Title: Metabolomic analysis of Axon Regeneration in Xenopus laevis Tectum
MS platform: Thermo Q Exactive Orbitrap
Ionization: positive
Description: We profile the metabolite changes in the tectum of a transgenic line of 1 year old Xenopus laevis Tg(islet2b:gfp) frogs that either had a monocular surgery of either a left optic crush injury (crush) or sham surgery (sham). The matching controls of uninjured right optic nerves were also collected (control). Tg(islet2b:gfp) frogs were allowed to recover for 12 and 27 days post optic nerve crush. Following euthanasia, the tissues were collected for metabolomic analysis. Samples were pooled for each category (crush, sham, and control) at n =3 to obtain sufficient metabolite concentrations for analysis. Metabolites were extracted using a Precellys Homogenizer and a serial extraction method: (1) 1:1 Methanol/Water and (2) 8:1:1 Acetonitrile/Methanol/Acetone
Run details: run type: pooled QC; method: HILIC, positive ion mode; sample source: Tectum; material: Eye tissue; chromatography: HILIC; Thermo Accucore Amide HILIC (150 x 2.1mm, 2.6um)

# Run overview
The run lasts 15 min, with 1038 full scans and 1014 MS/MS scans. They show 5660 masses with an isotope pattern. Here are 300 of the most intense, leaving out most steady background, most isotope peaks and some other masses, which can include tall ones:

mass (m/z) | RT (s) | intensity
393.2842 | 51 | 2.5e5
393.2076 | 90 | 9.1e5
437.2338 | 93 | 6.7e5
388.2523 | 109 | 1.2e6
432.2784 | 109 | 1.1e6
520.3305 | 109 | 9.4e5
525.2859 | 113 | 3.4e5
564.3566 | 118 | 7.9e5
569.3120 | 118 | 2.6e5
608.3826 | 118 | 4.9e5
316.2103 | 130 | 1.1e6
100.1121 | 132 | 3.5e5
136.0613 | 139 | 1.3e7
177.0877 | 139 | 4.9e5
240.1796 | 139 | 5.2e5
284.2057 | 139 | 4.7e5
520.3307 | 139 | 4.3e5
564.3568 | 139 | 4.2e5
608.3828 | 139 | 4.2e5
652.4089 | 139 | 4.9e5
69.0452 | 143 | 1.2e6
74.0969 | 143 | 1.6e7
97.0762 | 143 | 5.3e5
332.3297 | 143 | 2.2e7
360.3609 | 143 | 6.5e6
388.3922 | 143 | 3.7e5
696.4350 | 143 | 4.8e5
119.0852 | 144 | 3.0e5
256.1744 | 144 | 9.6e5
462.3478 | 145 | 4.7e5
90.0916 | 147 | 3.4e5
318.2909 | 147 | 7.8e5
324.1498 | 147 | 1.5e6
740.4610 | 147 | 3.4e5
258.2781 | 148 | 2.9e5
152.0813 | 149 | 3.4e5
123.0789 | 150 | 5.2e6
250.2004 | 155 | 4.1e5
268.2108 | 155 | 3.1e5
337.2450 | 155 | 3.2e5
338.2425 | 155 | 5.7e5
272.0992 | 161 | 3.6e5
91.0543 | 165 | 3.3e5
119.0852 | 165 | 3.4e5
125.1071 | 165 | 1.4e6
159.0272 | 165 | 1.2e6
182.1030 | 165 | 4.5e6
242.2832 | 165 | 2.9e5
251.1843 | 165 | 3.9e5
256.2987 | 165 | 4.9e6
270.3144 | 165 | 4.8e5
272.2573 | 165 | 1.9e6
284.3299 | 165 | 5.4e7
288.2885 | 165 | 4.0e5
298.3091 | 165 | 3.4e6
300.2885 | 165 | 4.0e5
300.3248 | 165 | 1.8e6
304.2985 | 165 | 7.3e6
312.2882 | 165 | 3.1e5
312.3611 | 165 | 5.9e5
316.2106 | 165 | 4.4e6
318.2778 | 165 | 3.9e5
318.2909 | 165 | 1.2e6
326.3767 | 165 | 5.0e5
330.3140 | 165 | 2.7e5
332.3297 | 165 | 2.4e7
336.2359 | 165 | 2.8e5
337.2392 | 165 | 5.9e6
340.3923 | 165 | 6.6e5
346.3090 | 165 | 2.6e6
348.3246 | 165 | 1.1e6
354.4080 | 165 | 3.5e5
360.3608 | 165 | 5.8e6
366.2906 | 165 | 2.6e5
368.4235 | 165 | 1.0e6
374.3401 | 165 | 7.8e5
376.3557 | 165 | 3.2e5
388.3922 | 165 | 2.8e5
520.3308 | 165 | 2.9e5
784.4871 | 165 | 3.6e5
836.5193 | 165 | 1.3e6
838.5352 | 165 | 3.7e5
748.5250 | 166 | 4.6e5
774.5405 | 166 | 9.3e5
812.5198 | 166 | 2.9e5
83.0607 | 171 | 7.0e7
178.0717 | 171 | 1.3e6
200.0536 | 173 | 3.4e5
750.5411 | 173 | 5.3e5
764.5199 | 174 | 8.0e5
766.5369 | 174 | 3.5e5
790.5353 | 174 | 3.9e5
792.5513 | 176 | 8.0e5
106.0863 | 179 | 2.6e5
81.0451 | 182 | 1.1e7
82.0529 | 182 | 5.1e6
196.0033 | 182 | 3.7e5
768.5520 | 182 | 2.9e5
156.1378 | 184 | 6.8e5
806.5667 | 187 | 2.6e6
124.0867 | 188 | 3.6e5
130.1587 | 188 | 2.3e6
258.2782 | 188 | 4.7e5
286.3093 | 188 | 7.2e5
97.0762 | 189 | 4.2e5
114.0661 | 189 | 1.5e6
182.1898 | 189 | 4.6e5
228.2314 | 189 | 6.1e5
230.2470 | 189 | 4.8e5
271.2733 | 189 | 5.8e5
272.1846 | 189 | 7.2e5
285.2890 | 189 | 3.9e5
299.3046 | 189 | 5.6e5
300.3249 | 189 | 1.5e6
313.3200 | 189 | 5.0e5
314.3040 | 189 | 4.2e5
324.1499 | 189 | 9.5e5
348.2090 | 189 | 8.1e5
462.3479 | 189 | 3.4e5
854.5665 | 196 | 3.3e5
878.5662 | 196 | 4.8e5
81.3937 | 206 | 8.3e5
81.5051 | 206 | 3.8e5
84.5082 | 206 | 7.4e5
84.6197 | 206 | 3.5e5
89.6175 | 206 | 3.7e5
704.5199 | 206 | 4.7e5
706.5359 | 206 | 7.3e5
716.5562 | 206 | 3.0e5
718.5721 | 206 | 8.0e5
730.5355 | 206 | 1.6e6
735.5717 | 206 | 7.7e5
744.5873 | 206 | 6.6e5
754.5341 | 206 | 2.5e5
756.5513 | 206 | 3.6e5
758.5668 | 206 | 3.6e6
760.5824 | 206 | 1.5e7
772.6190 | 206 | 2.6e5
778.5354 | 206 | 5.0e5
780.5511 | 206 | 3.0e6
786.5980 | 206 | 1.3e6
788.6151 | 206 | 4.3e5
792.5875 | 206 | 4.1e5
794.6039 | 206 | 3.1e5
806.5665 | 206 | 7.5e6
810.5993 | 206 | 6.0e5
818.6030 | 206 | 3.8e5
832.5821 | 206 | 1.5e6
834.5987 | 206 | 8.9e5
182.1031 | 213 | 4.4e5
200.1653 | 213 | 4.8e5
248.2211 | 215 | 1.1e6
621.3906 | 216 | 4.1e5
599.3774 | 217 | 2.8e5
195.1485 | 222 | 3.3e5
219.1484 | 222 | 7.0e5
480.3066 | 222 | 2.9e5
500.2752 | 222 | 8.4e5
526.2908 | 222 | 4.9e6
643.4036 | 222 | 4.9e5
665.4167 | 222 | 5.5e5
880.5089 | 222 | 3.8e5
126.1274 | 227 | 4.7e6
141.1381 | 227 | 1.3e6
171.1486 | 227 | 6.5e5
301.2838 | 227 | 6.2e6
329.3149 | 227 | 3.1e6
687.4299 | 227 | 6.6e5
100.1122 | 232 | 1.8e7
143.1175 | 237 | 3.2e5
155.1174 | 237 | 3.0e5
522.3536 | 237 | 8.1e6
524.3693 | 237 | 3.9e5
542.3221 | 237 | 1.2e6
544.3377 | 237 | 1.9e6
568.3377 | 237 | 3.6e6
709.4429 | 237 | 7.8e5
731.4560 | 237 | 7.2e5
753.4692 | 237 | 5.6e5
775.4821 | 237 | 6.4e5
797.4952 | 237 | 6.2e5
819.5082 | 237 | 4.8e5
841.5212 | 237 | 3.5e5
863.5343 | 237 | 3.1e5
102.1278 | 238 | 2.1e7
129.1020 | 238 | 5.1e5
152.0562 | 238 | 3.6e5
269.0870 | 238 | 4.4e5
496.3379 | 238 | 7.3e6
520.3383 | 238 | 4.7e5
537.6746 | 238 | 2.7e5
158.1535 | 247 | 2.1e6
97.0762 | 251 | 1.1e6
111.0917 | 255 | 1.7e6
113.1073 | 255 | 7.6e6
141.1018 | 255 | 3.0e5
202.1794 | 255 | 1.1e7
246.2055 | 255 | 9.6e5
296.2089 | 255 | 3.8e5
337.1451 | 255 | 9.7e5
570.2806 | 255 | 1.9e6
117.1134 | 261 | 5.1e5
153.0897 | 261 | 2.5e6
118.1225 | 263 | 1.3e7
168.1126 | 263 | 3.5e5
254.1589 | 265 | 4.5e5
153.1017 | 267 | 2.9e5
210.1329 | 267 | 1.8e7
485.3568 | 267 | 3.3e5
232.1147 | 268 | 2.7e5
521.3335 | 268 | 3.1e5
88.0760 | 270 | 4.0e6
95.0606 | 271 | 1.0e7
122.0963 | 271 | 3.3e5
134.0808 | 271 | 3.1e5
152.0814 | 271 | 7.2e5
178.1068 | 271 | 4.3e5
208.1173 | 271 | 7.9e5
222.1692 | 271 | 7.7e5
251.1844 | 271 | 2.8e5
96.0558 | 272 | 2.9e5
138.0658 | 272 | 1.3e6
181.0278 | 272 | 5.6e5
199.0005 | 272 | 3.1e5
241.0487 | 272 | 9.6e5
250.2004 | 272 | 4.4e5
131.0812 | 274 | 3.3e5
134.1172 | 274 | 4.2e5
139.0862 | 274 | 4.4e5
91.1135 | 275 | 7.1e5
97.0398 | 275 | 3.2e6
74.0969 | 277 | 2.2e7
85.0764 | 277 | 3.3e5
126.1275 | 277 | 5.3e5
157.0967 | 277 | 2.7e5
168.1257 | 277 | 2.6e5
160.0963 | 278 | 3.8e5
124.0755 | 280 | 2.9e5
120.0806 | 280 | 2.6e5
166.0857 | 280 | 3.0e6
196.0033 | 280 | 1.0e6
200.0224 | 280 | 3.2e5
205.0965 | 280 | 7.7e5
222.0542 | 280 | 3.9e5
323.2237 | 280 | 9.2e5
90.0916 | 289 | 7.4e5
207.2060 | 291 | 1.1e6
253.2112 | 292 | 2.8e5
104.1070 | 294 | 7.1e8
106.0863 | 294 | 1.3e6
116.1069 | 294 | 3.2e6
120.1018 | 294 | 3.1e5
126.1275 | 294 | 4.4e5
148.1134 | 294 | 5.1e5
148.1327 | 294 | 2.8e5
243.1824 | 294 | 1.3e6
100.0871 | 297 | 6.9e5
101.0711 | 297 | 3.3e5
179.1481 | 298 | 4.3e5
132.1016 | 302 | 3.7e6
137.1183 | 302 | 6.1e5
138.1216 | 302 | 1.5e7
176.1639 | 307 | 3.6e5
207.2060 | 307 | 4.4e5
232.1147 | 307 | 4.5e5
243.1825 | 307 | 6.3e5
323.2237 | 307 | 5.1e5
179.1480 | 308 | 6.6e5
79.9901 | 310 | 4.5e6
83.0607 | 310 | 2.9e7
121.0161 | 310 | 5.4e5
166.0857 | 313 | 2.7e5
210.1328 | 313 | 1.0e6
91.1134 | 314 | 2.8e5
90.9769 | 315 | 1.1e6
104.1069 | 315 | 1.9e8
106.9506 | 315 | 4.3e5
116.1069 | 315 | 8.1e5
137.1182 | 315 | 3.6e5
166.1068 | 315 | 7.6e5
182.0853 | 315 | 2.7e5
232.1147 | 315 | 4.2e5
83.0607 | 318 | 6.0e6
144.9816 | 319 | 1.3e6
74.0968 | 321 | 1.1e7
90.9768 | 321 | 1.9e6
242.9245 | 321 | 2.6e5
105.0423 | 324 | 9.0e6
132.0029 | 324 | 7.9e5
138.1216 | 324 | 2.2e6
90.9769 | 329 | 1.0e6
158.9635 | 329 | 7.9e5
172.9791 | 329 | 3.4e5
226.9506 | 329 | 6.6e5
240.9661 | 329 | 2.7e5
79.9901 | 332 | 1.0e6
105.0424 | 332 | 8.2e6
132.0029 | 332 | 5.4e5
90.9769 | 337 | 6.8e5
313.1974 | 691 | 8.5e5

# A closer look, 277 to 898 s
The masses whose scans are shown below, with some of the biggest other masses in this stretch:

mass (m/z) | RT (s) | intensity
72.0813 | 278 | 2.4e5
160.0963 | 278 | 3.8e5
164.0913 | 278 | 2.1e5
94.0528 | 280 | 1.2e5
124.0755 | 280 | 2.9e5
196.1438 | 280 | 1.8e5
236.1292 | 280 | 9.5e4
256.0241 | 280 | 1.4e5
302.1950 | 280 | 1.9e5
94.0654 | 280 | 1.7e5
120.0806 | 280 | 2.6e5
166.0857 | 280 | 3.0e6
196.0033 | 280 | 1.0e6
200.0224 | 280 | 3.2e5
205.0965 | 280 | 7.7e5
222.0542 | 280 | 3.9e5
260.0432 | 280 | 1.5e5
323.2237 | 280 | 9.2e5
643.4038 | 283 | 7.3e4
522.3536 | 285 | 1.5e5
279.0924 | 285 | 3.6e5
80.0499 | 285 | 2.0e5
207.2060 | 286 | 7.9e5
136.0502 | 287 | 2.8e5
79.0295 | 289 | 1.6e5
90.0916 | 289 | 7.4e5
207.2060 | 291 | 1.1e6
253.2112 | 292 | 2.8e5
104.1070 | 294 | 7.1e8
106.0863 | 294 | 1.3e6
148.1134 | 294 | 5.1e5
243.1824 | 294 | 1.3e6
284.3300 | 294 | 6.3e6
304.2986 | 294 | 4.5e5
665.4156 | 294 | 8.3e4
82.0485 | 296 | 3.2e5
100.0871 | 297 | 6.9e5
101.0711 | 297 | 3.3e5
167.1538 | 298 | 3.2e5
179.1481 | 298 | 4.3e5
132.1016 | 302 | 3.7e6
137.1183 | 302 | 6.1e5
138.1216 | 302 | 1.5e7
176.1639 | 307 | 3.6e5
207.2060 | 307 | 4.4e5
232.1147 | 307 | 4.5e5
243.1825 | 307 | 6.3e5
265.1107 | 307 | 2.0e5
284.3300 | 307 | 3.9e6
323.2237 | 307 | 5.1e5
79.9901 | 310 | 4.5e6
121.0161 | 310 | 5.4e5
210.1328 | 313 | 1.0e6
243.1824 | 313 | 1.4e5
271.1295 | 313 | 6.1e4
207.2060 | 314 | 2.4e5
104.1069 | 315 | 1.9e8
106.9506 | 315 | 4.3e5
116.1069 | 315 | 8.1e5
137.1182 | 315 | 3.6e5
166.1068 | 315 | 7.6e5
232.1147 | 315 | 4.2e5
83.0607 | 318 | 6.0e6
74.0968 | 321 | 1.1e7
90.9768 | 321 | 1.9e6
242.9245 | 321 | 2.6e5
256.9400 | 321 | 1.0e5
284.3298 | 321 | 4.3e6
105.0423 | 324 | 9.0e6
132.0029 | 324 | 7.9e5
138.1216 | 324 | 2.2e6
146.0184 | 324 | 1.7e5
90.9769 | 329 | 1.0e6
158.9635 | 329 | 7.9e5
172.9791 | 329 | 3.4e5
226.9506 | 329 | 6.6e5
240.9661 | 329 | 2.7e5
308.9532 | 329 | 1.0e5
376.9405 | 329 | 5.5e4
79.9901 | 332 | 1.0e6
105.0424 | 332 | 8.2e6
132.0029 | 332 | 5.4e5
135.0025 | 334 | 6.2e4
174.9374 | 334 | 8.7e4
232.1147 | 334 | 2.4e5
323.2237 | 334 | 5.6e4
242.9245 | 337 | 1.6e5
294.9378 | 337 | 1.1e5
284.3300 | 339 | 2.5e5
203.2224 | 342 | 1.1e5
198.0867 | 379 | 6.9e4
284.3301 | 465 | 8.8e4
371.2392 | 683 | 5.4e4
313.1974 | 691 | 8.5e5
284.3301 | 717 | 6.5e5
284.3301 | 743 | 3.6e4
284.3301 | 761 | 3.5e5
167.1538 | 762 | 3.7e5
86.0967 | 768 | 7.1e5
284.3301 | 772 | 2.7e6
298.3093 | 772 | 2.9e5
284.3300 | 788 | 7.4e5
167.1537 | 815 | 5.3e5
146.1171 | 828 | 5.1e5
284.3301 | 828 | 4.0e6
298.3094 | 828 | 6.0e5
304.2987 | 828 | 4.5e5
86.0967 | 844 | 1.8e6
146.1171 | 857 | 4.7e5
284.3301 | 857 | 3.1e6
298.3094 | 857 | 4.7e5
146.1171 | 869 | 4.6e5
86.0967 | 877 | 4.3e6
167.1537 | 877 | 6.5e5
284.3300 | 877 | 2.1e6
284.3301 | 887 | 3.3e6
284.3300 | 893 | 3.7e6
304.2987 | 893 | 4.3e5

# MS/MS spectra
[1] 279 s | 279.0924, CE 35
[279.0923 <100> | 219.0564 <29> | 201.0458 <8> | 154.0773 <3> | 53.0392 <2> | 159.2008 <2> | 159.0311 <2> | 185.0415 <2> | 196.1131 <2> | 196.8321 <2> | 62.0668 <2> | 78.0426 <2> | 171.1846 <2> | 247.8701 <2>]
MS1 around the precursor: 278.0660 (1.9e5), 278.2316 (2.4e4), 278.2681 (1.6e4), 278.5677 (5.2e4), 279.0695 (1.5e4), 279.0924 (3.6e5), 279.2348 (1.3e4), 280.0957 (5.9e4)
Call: Ion formula probably C18H16OP+.

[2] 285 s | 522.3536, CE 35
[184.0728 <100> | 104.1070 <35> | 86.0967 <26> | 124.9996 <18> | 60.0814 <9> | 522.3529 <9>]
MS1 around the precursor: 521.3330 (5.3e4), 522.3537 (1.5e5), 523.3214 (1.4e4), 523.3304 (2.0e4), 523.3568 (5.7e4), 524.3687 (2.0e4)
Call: Lipid: LPC 18:1 (C26H52NO7P, [M+H]+).
Peak formulas, by exact mass: m/z 60.0814 C3H10N+ | m/z 86.0967 C5H12N+ | m/z 104.1070 C5H14NO+ | m/z 124.9996 C2H6O4P+ | m/z 184.0728 C5H15NO4P+ | m/z 522.3529 C26H53NO7P+ (precursor)

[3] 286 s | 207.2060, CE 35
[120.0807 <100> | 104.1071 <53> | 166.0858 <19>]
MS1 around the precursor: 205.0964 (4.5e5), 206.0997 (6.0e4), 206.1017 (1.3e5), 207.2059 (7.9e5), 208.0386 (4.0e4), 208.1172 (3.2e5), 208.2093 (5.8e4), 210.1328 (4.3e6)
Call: Possibly a dimer of the ion at 104.1071. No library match. No formula scored well. Low-mass fragments fit 104.1071 C5H14NO+. Possible markers: 104.1071 (choline).

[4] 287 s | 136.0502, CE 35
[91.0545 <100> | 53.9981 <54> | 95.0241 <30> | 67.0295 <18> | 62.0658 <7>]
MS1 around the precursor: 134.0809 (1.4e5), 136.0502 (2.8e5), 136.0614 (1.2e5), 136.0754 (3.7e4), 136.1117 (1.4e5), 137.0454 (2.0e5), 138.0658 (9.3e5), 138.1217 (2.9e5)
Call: Ion formula C6H6N3O+; adduct and structure open. The spectrum may be mixed.
Peak formulas, by exact mass: m/z 53.9981 C2NO+ loss of C4H6N2 | m/z 67.0295 C3H3N2+ loss of C3H3NO | m/z 95.0241 C4H3N2O+ loss of C2H3N

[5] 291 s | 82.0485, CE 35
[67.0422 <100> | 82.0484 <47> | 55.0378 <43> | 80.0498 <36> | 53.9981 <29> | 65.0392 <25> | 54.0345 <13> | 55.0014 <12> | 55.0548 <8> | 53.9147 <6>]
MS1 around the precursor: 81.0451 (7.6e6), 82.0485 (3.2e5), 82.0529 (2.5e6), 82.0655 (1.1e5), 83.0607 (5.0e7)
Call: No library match. No formula scored well. Mass differences fit HCN to 55.0378. The spectrum may be mixed.

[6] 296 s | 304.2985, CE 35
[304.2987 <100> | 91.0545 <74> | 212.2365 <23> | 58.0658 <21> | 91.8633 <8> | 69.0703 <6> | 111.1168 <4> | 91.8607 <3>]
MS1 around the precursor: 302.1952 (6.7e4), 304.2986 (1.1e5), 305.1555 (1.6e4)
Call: Benzododecinium, CCCCCCCCCCCC[N+](C)(C)Cc1ccccc1 or a close isomer (C21H38N, [M]+).
Peak formulas, by exact mass: m/z 58.0658 C3H8N+ | m/z 69.0703 C5H9+ | m/z 91.0545 C7H7+ | m/z 111.1168 C8H15+ | m/z 212.2365 C14H30N+ loss of C7H8 | m/z 304.2987 C21H38N+ (precursor)

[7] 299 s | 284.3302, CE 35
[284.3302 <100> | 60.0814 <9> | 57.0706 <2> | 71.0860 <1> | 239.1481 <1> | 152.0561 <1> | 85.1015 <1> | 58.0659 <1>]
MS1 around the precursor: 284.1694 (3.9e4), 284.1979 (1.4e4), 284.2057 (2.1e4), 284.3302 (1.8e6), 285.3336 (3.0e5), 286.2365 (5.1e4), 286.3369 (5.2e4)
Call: C19H42N+; most likely C19H42N as [M]+. No structure assigned. Class: Organonitrogen compounds.
Structure candidates for C19H42N [M]+, most likely first: cetrimonium, CCCCCCCCCCCCCCCC[N+](C)(C)C 0.14 | not listed 0.86
Peak formulas, by exact mass: m/z 57.0706 C4H9+ | m/z 58.0659 C3H8N+ | m/z 60.0814 C3H10N+ | m/z 71.0860 C5H11+ | m/z 85.1015 C6H13+ | m/z 284.3302 C19H42N+ (precursor)

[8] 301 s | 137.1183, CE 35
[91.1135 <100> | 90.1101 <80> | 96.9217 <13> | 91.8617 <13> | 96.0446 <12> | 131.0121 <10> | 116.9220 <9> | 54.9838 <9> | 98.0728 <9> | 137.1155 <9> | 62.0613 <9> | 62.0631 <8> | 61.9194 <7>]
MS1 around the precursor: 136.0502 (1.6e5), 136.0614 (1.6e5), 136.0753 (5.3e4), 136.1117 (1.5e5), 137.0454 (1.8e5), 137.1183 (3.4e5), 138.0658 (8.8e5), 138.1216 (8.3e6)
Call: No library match. No formula scored well. Mass differences fit CH2O2 to 91.1135.

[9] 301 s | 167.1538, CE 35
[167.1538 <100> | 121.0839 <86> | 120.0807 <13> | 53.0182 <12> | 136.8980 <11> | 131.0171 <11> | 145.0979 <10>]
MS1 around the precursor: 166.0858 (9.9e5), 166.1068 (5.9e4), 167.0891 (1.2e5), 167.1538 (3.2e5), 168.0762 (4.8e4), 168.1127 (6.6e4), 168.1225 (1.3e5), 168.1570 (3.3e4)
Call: Ion formula probably C10H19N2+. Much of the strong signal is not assigned to this ion.

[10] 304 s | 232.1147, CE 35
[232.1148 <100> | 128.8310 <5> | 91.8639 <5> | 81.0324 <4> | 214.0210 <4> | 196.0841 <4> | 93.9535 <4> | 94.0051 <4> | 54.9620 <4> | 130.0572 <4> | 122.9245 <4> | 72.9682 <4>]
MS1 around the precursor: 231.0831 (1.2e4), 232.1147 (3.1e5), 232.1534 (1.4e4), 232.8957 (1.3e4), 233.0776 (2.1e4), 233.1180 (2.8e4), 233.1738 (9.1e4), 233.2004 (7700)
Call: Ion formula C8H19NNaO5+; adduct and structure open. Another ion of the same compound would help confirm this.

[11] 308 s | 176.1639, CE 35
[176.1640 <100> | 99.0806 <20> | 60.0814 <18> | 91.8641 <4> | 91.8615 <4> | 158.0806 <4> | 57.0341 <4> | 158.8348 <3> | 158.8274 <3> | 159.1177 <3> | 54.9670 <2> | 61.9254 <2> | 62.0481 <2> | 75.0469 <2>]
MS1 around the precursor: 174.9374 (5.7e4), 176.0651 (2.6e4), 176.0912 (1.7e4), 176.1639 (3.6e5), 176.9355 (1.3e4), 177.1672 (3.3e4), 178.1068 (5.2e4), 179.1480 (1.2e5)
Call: Ion formula probably C9H22NO2+.
Peak formulas, by exact mass: m/z 57.0341 C3H5O+ | m/z 60.0814 C3H10N+ | m/z 99.0806 C6H11O+ | m/z 176.1640 C9H22NO2+ (precursor)

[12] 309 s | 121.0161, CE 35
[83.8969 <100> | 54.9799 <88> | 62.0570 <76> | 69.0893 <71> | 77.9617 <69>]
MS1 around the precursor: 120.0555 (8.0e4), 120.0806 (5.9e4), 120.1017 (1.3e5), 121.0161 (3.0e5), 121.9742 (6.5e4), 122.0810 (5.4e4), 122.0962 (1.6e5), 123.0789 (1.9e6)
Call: Likely inorganic or metal-containing ion.

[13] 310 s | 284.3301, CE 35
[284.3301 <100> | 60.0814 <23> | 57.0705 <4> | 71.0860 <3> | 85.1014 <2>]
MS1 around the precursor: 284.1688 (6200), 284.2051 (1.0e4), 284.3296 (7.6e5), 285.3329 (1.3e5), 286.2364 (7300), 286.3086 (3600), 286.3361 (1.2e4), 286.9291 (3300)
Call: C19H42N+; most likely C19H42N as [M]+. No structure assigned. Class: Organonitrogen compounds.
Structure candidates for C19H42N [M]+, most likely first: cetrimonium, CCCCCCCCCCCCCCCC[N+](C)(C)C 0.14 | not listed 0.86
Peak formulas, by exact mass: m/z 57.0705 C4H9+ | m/z 60.0814 C3H10N+ | m/z 71.0860 C5H11+ | m/z 85.1014 C6H13+ | m/z 284.3301 C19H42N+ (precursor)

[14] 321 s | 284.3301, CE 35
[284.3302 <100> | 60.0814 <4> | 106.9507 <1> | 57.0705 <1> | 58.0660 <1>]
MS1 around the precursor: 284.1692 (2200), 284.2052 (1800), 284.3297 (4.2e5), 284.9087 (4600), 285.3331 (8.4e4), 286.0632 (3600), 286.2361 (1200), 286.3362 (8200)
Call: Ion formula C19H42N+; adduct and structure open.
Peak formulas, by exact mass: m/z 57.0705 C4H9+ | m/z 58.0660 C3H8N+ | m/z 60.0814 C3H10N+ | m/z 284.3302 C19H42N+ (precursor)

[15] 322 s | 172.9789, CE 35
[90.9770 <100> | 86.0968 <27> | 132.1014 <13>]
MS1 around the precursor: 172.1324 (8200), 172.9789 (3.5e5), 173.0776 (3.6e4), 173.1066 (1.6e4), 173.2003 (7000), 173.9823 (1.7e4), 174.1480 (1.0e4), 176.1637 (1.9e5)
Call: Likely salt cluster ion: C3H4O4Na3+.

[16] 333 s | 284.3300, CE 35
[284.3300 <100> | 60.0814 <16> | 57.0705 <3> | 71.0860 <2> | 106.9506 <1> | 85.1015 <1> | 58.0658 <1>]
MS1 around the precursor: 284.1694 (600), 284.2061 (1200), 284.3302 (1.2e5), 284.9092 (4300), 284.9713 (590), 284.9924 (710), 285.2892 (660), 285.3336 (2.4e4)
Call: C19H42N+; most likely C19H42N as [M]+. No structure assigned.
Structure candidates for C19H42N [M]+, most likely first: cetrimonium, CCCCCCCCCCCCCCCC[N+](C)(C)C 0.14 | not listed 0.86
Peak formulas, by exact mass: m/z 57.0705 C4H9+ | m/z 58.0658 C3H8N+ | m/z 60.0814 C3H10N+ | m/z 71.0860 C5H11+ | m/z 85.1015 C6H13+ | m/z 284.3300 C19H42N+ (precursor)

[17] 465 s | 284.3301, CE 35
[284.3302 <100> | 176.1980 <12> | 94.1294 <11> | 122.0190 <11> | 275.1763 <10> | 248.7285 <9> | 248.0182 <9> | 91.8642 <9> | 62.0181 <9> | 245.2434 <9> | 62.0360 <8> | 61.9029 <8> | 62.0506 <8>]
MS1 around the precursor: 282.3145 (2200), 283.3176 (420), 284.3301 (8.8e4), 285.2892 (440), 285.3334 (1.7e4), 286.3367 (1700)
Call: Ion formula probably C19H42N+. This scan alone may not settle the call.

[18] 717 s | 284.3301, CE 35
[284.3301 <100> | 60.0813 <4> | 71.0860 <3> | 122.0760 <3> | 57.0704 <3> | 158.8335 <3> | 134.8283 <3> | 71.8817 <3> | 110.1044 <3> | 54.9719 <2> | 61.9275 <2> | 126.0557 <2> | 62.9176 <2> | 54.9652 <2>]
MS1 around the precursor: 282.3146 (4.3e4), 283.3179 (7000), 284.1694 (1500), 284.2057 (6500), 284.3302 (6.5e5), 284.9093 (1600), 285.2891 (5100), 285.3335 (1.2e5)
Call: Ion formula C19H42N+; adduct and structure open.

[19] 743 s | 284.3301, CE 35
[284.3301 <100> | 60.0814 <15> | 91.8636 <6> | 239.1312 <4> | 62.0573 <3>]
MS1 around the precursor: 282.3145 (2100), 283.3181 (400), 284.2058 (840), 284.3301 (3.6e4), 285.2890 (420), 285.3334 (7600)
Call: Ion formula C19H42N+; adduct and structure open.
Peak formulas, by exact mass: m/z 60.0814 C3H10N+ | m/z 284.3301 C19H42N+ (precursor)

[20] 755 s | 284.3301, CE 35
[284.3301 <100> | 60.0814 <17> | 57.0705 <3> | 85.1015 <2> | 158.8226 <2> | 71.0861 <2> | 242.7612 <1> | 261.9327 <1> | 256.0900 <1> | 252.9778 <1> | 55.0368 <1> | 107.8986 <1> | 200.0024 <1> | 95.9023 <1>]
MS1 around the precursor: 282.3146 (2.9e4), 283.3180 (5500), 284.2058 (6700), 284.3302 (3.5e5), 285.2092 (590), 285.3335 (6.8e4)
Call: Ion formula C19H42N+; adduct and structure open. Class: Organonitrogen compounds. This scan alone may not settle the call.
Peak formulas, by exact mass: m/z 57.0705 C4H9+ | m/z 60.0814 C3H10N+ | m/z 71.0861 C5H11+ | m/z 85.1015 C6H13+ | m/z 284.3301 C19H42N+ (precursor)

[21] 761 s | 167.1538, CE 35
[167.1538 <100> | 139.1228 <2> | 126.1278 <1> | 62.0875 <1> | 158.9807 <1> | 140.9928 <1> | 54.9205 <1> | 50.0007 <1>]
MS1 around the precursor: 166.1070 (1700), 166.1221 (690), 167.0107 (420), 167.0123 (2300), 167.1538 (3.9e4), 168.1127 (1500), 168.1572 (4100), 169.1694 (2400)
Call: Ion formula probably C10H19N2+.
Peak formulas, by exact mass: m/z 126.1278 C8H16N+ loss of C2H3N | m/z 139.1228 C8H15N2+ loss of C2H4 | m/z 167.1538 C10H19N2+ (precursor)

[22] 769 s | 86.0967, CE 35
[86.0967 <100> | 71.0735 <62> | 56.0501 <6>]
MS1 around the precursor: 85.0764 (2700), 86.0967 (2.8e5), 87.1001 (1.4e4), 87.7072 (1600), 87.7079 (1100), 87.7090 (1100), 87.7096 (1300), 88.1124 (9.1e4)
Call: Ion formula probably C5H12N+.
Structure candidates, most likely first: n,n,n-trimethylethenaminium, C=C[N+](C)(C)C as [M]+ 0.17 | diethyl(methanidylidene)azanium, [CH-]=[N+](CC)CC as [M+H]+ 0.07 | N-ethenyl-N-methylethanamine, C=CN(C)CC as [M+H]+ 0.03 | not listed 0.73
Peak formulas, by exact mass: m/z 56.0501 C3H6N+ loss of C2H6 | m/z 86.0967 C5H12N+ (precursor)

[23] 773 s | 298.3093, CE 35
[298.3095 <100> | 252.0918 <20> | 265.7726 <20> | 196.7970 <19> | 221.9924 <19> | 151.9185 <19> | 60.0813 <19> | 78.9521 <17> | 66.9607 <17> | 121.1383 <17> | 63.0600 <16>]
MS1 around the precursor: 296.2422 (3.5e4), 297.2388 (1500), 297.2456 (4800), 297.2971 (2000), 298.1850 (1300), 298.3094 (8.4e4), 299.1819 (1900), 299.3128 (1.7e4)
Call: Ion formula probably C19H40NO+. Much of the strong signal is not assigned to this ion.

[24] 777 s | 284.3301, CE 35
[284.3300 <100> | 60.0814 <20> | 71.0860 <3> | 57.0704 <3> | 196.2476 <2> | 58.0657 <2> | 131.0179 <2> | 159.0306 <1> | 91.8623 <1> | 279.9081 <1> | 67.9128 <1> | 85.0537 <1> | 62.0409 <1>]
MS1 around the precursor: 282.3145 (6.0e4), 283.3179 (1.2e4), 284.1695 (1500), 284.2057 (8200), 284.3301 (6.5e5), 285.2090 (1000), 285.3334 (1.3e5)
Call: Ion formula C19H42N+; adduct and structure open. This scan alone may not settle the call.
Peak formulas, by exact mass: m/z 57.0704 C4H9+ | m/z 58.0657 C3H8N+ | m/z 60.0814 C3H10N+ | m/z 71.0860 C5H11+ | m/z 284.3300 C19H42N+ (precursor)

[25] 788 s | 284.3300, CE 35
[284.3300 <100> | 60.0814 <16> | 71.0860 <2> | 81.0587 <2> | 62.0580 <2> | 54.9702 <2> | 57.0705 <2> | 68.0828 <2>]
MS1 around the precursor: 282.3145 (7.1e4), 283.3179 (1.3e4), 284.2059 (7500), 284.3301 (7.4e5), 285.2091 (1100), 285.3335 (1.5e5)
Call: C19H42N+; most likely C19H42N as [M]+. No structure assigned. Class: Organonitrogen compounds.
Peak formulas, by exact mass: m/z 57.0705 C4H9+ | m/z 60.0814 C3H10N+ | m/z 71.0860 C5H11+ | m/z 284.3300 C19H42N+ (precursor)

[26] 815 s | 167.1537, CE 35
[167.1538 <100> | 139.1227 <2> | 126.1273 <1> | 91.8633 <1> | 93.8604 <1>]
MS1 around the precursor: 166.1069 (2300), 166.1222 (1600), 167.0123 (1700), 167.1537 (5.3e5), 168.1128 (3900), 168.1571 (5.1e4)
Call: Ion formula C10H19N2+; adduct and structure open.
Peak formulas, by exact mass: m/z 126.1273 C8H16N+ loss of C2H3N | m/z 139.1227 C8H15N2+ loss of C2H4 | m/z 167.1538 C10H19N2+ (precursor)

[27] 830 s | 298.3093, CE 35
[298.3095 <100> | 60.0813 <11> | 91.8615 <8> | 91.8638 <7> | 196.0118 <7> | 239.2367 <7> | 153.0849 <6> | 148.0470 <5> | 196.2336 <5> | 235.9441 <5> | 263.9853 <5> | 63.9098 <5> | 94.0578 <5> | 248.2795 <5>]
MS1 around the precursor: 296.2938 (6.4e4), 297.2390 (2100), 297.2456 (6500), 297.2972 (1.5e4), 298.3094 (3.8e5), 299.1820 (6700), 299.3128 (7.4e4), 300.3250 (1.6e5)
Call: Ion formula probably C19H40NO+.

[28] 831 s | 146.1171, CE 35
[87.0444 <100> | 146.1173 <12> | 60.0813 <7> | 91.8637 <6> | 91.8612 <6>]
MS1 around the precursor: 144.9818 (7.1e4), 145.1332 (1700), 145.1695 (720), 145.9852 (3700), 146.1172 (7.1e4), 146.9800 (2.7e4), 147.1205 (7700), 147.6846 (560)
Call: Tentatively Acetylcholine, CC(=O)OCC[N+](C)(C)C or a related isomer (C7H16NO2, [M]+).
Structure candidates for C7H16NO2 [M]+, most likely first: Acetylcholine, CC(=O)OCC[N+](C)(C)C 0.40 | not listed 0.60
Peak formulas, by exact mass: m/z 60.0813 C3H10N+ loss of C4H6O2 | m/z 87.0444 C4H7O2+ loss of C3H9N | m/z 146.1173 C7H16NO2+ (precursor)

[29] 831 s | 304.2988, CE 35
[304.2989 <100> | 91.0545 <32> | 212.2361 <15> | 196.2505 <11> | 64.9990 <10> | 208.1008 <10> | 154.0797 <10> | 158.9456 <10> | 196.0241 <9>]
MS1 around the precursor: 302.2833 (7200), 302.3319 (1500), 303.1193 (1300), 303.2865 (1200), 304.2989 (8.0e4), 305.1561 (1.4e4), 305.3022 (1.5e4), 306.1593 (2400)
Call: Ion formula C21H38N+; adduct and structure open.

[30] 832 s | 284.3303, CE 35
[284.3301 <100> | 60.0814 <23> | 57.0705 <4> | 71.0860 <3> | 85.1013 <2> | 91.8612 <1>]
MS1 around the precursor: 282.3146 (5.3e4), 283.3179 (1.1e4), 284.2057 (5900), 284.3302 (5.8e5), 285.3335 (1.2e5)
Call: C19H42N+; most likely C19H42N as [M]+. No structure assigned. Class: Organonitrogen compounds.
Peak formulas, by exact mass: m/z 57.0705 C4H9+ | m/z 60.0814 C3H10N+ | m/z 71.0860 C5H11+ | m/z 85.1013 C6H13+ | m/z 284.3301 C19H42N+ (precursor)

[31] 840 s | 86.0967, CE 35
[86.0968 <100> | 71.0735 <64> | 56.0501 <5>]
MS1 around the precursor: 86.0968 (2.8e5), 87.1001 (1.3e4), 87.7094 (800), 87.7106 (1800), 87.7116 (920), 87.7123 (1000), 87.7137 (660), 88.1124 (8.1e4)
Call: Ion formula probably C5H12N+.
Structure candidates, most likely first: n,n,n-trimethylethenaminium, C=C[N+](C)(C)C as [M]+ 0.17 | diethyl(methanidylidene)azanium, [CH-]=[N+](CC)CC as [M+H]+ 0.07 | N-ethenyl-N-methylethanamine, C=CN(C)CC as [M+H]+ 0.03 | not listed 0.73
Peak formulas, by exact mass: m/z 56.0501 C3H6N+ loss of C2H6 | m/z 86.0968 C5H12N+ (precursor)

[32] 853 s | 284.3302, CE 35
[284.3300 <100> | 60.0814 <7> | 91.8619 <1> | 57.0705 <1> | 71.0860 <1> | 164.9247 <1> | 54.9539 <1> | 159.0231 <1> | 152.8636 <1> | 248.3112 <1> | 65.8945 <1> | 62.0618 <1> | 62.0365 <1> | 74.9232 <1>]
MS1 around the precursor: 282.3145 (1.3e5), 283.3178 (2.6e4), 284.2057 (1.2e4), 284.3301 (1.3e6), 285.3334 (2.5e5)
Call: Ion formula C19H42N+; adduct and structure open.
Peak formulas, by exact mass: m/z 57.0705 C4H9+ | m/z 60.0814 C3H10N+ | m/z 71.0860 C5H11+ | m/z 284.3300 C19H42N+ (precursor)

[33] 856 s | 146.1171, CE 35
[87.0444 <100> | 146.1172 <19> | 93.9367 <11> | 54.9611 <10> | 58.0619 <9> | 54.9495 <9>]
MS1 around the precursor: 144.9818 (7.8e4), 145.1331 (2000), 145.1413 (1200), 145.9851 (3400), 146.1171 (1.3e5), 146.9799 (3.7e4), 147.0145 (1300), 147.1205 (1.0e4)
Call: Ion formula C7H16NO2+; adduct and structure open.
Peak formulas, by exact mass: m/z 87.0444 C4H7O2+ loss of C3H9N | m/z 146.1172 C7H16NO2+ (precursor)

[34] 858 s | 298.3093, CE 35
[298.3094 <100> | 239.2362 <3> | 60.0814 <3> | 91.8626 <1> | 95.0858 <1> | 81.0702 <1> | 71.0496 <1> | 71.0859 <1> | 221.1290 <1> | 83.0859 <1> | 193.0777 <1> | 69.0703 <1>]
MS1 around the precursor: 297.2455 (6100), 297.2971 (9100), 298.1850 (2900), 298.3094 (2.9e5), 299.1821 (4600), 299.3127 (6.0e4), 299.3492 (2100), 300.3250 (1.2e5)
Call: C19H40NO+; most likely C19H40NO as [M]+. No structure assigned.
Structure candidates for C19H40NO [M]+, most likely first: trimethyl(5-oxohexadecyl)azanium, CCCCCCCCCCCC(=O)CCCC[N+](C)(C)C 0.13 | CCCCCCCCCCCCC(=O)CCC[N+](C)(C)C (in silico) 0.06 | not listed 0.81
Peak formulas, by exact mass: m/z 60.0814 C3H10N+ | m/z 69.0703 C5H9+ | m/z 71.0496 C4H7O+ | m/z 71.0859 C5H11+ | m/z 81.0702 C6H9+ | m/z 83.0859 C6H11+ | m/z 95.0858 C7H11+ | m/z 239.2362 C16H31O+ loss of C3H9N | m/z 298.3094 C19H40NO+ (precursor)

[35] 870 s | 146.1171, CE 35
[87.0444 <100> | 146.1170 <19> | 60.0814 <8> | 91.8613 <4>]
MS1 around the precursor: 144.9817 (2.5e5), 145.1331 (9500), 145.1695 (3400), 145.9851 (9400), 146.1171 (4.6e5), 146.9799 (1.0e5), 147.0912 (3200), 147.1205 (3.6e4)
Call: Ion formula C7H16NO2+; adduct and structure open. This scan alone may not settle the call.
Peak formulas, by exact mass: m/z 60.0814 C3H10N+ loss of C4H6O2 | m/z 87.0444 C4H7O2+ loss of C3H9N | m/z 146.1170 C7H16NO2+ (precursor)

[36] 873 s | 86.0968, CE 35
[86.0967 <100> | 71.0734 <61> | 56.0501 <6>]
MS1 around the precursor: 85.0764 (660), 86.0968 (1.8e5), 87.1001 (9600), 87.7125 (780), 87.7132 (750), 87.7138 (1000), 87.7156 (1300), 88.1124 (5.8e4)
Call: Ion formula probably C5H12N+.
Structure candidates, most likely first: n,n,n-trimethylethenaminium, C=C[N+](C)(C)C as [M]+ 0.17 | diethyl(methanidylidene)azanium, [CH-]=[N+](CC)CC as [M+H]+ 0.07 | N-ethenyl-N-methylethanamine, C=CN(C)CC as [M+H]+ 0.03 | not listed 0.73
Peak formulas, by exact mass: m/z 56.0501 C3H6N+ loss of C2H6 | m/z 86.0967 C5H12N+ (precursor)

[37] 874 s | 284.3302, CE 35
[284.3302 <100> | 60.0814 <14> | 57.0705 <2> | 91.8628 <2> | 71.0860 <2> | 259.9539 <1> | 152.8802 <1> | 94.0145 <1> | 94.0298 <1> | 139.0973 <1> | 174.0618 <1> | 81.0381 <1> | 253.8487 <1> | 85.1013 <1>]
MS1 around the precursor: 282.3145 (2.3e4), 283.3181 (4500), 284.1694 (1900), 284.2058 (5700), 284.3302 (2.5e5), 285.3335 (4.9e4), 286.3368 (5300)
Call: Ion formula C19H42N+; adduct and structure open. This scan alone may not settle the call.
Peak formulas, by exact mass: m/z 57.0705 C4H9+ | m/z 60.0814 C3H10N+ | m/z 71.0860 C5H11+ | m/z 85.1013 C6H13+ | m/z 284.3302 C19H42N+ (precursor)

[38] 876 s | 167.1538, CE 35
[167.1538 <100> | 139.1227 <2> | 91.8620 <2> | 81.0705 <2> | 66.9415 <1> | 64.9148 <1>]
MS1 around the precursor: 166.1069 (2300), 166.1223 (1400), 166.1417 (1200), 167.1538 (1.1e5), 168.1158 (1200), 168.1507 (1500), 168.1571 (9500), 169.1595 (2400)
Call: Ion formula probably C10H19N2+.

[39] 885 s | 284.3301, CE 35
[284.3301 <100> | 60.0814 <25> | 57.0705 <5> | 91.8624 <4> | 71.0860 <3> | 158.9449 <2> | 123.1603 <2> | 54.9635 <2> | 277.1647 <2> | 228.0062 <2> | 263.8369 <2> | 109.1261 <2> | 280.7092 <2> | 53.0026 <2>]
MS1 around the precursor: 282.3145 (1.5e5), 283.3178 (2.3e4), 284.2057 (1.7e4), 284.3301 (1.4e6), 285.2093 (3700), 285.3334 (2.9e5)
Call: Ion formula C19H42N+; adduct and structure open. Class: Organonitrogen compounds.
Peak formulas, by exact mass: m/z 57.0705 C4H9+ | m/z 60.0814 C3H10N+ | m/z 71.0860 C5H11+ | m/z 284.3301 C19H42N+ (precursor)

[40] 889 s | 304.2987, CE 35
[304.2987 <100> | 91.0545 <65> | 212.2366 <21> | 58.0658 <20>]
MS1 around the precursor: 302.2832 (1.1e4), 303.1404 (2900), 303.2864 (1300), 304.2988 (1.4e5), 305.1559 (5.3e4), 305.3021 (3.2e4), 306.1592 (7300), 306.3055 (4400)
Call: Benzododecinium, CCCCCCCCCCCC[N+](C)(C)Cc1ccccc1 or a close isomer (C21H38N, [M]+).
Peak formulas, by exact mass: m/z 58.0658 C3H8N+ | m/z 91.0545 C7H7+ | m/z 212.2366 C14H30N+ loss of C7H8 | m/z 304.2987 C21H38N+ (precursor)

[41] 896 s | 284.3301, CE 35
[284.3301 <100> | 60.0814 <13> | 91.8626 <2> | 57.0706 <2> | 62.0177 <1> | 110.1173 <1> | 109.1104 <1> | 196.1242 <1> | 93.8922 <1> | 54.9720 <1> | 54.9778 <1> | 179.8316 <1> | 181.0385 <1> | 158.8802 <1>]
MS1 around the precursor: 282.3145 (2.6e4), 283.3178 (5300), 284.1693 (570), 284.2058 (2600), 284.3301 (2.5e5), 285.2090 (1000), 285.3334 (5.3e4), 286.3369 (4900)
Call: Ion formula C19H42N+; adduct and structure open.
Peak formulas, by exact mass: m/z 57.0706 C4H9+ | m/z 60.0814 C3H10N+ | m/z 284.3301 C19H42N+ (precursor)

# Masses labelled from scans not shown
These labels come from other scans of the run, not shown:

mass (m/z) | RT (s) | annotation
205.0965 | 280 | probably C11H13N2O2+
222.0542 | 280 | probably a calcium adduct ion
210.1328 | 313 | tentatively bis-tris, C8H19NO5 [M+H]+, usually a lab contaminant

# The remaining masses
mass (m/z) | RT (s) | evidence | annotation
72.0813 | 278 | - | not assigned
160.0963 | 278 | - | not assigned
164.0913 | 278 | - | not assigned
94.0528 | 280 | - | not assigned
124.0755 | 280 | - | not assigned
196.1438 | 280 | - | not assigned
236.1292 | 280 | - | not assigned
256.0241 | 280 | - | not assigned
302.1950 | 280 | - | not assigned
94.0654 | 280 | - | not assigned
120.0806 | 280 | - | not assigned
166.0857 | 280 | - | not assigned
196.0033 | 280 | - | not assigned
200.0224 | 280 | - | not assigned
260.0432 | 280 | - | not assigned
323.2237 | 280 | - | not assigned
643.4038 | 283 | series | probably an ethoxylated polymer, one of a series with steps of C2H4O
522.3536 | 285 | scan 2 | LPC 18:1, C26H52NO7P [M+H]+
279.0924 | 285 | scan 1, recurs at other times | tentatively C18H16OP+ (perhaps background, or a peak's tail)
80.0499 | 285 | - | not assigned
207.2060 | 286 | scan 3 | not assigned
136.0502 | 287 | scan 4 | C6H6N3O+ (the spectrum may be mixed)
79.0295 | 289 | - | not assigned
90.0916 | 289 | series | probably an ethoxylated polymer, one of a series with steps of C2H4O
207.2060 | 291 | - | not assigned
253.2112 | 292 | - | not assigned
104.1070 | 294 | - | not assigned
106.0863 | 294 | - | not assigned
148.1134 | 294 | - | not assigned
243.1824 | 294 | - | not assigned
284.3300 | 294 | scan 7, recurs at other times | probably C19H42N [M]+ (perhaps background, or a peak's tail)
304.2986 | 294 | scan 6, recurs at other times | Benzododecinium or an isomer, C21H38N [M]+, usually a lab contaminant (perhaps background, or a peak's tail)
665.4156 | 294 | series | probably an ethoxylated polymer, one of a series with steps of C2H4O
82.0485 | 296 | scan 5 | not assigned
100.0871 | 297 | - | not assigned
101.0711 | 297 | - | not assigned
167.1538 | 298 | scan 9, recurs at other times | tentatively C10H19N2+ (the spectrum may be mixed) (perhaps background, or a peak's tail)
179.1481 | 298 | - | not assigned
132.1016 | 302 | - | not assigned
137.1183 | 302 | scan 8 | not assigned
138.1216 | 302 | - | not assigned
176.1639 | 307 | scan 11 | tentatively C9H22NO2+
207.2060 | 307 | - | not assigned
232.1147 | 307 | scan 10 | probably C8H19NNaO5+
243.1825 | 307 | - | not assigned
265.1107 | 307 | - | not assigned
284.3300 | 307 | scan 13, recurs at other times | probably C19H42N [M]+ (perhaps background, or a peak's tail)
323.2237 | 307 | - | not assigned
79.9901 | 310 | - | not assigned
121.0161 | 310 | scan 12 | probably an inorganic or metal-containing ion
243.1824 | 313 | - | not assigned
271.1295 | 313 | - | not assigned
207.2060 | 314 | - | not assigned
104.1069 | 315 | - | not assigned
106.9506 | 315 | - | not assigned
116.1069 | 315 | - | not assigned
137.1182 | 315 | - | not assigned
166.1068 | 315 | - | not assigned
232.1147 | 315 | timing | probably [M+Na]+ of the molecule that gives 210.1328 (tentatively bis-tris), usually a lab contaminant
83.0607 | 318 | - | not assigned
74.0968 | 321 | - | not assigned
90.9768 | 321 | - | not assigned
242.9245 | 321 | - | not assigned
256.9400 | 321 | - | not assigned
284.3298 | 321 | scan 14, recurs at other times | C19H42N+ (perhaps background, or a peak's tail)
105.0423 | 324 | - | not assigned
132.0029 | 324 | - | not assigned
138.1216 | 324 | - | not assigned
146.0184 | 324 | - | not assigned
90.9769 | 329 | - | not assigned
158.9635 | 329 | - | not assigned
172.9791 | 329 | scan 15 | probably a salt cluster ion
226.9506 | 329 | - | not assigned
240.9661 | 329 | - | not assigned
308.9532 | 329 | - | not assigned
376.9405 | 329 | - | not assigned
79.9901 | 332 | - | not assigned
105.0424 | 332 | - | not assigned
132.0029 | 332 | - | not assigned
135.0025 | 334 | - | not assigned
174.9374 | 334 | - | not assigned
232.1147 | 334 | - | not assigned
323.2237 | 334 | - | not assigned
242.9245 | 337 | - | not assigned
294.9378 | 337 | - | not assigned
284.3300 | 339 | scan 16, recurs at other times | probably C19H42N [M]+ (perhaps background, or a peak's tail)
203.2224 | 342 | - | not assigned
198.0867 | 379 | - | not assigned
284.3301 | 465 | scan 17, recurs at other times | tentatively C19H42N+ (perhaps background, or a peak's tail)
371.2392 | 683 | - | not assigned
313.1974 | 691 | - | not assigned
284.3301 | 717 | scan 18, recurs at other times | probably C19H42N+ (perhaps background, or a peak's tail)
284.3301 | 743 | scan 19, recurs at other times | C19H42N+ (perhaps background, or a peak's tail)
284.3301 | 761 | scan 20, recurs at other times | probably C19H42N+ (perhaps background, or a peak's tail)
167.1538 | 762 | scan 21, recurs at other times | tentatively C10H19N2+ (perhaps background, or a peak's tail)
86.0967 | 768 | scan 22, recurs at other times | tentatively C5H12N+ (perhaps background, or a peak's tail)
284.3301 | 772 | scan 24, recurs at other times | probably C19H42N+ (perhaps background, or a peak's tail)
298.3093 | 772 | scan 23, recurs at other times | tentatively C19H40NO+ (the spectrum may be mixed) (perhaps background, or a peak's tail)
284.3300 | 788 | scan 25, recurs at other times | probably C19H42N [M]+ (perhaps background, or a peak's tail)
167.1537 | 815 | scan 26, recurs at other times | C10H19N2+ (perhaps background, or a peak's tail)
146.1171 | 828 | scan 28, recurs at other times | tentatively Acetylcholine or an isomer, C7H16NO2 [M]+ (perhaps background, or a peak's tail)
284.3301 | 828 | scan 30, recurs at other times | probably C19H42N [M]+ (perhaps background, or a peak's tail)
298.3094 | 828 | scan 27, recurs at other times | tentatively C19H40NO+ (perhaps background, or a peak's tail)
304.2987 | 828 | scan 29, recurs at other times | probably C21H38N+ (perhaps background, or a peak's tail)
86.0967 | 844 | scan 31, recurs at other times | tentatively C5H12N+ (perhaps background, or a peak's tail)
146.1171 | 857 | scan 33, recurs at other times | C7H16NO2+ (perhaps background, or a peak's tail)
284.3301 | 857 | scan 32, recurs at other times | C19H42N+ (perhaps background, or a peak's tail)
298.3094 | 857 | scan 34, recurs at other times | probably C19H40NO [M]+ (perhaps background, or a peak's tail)
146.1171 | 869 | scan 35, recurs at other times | probably C7H16NO2+ (perhaps background, or a peak's tail)
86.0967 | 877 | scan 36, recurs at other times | tentatively C5H12N+ (perhaps background, or a peak's tail)
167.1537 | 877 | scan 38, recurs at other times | tentatively C10H19N2+ (perhaps background, or a peak's tail)
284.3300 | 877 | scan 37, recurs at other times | probably C19H42N+ (perhaps background, or a peak's tail)
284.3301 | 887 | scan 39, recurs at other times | C19H42N+ (perhaps background, or a peak's tail)
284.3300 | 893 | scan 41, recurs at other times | C19H42N+ (perhaps background, or a peak's tail)
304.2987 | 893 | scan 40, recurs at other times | Benzododecinium or an isomer, C21H38N [M]+, usually a lab contaminant (perhaps background, or a peak's tail)

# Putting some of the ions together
- At 313 s, 2 masses probably come from one molecule, tentatively bis-tris (C8H19NO5), usually a lab contaminant: 210.1328 [M+H]+ and 232.1147 [M+Na]+.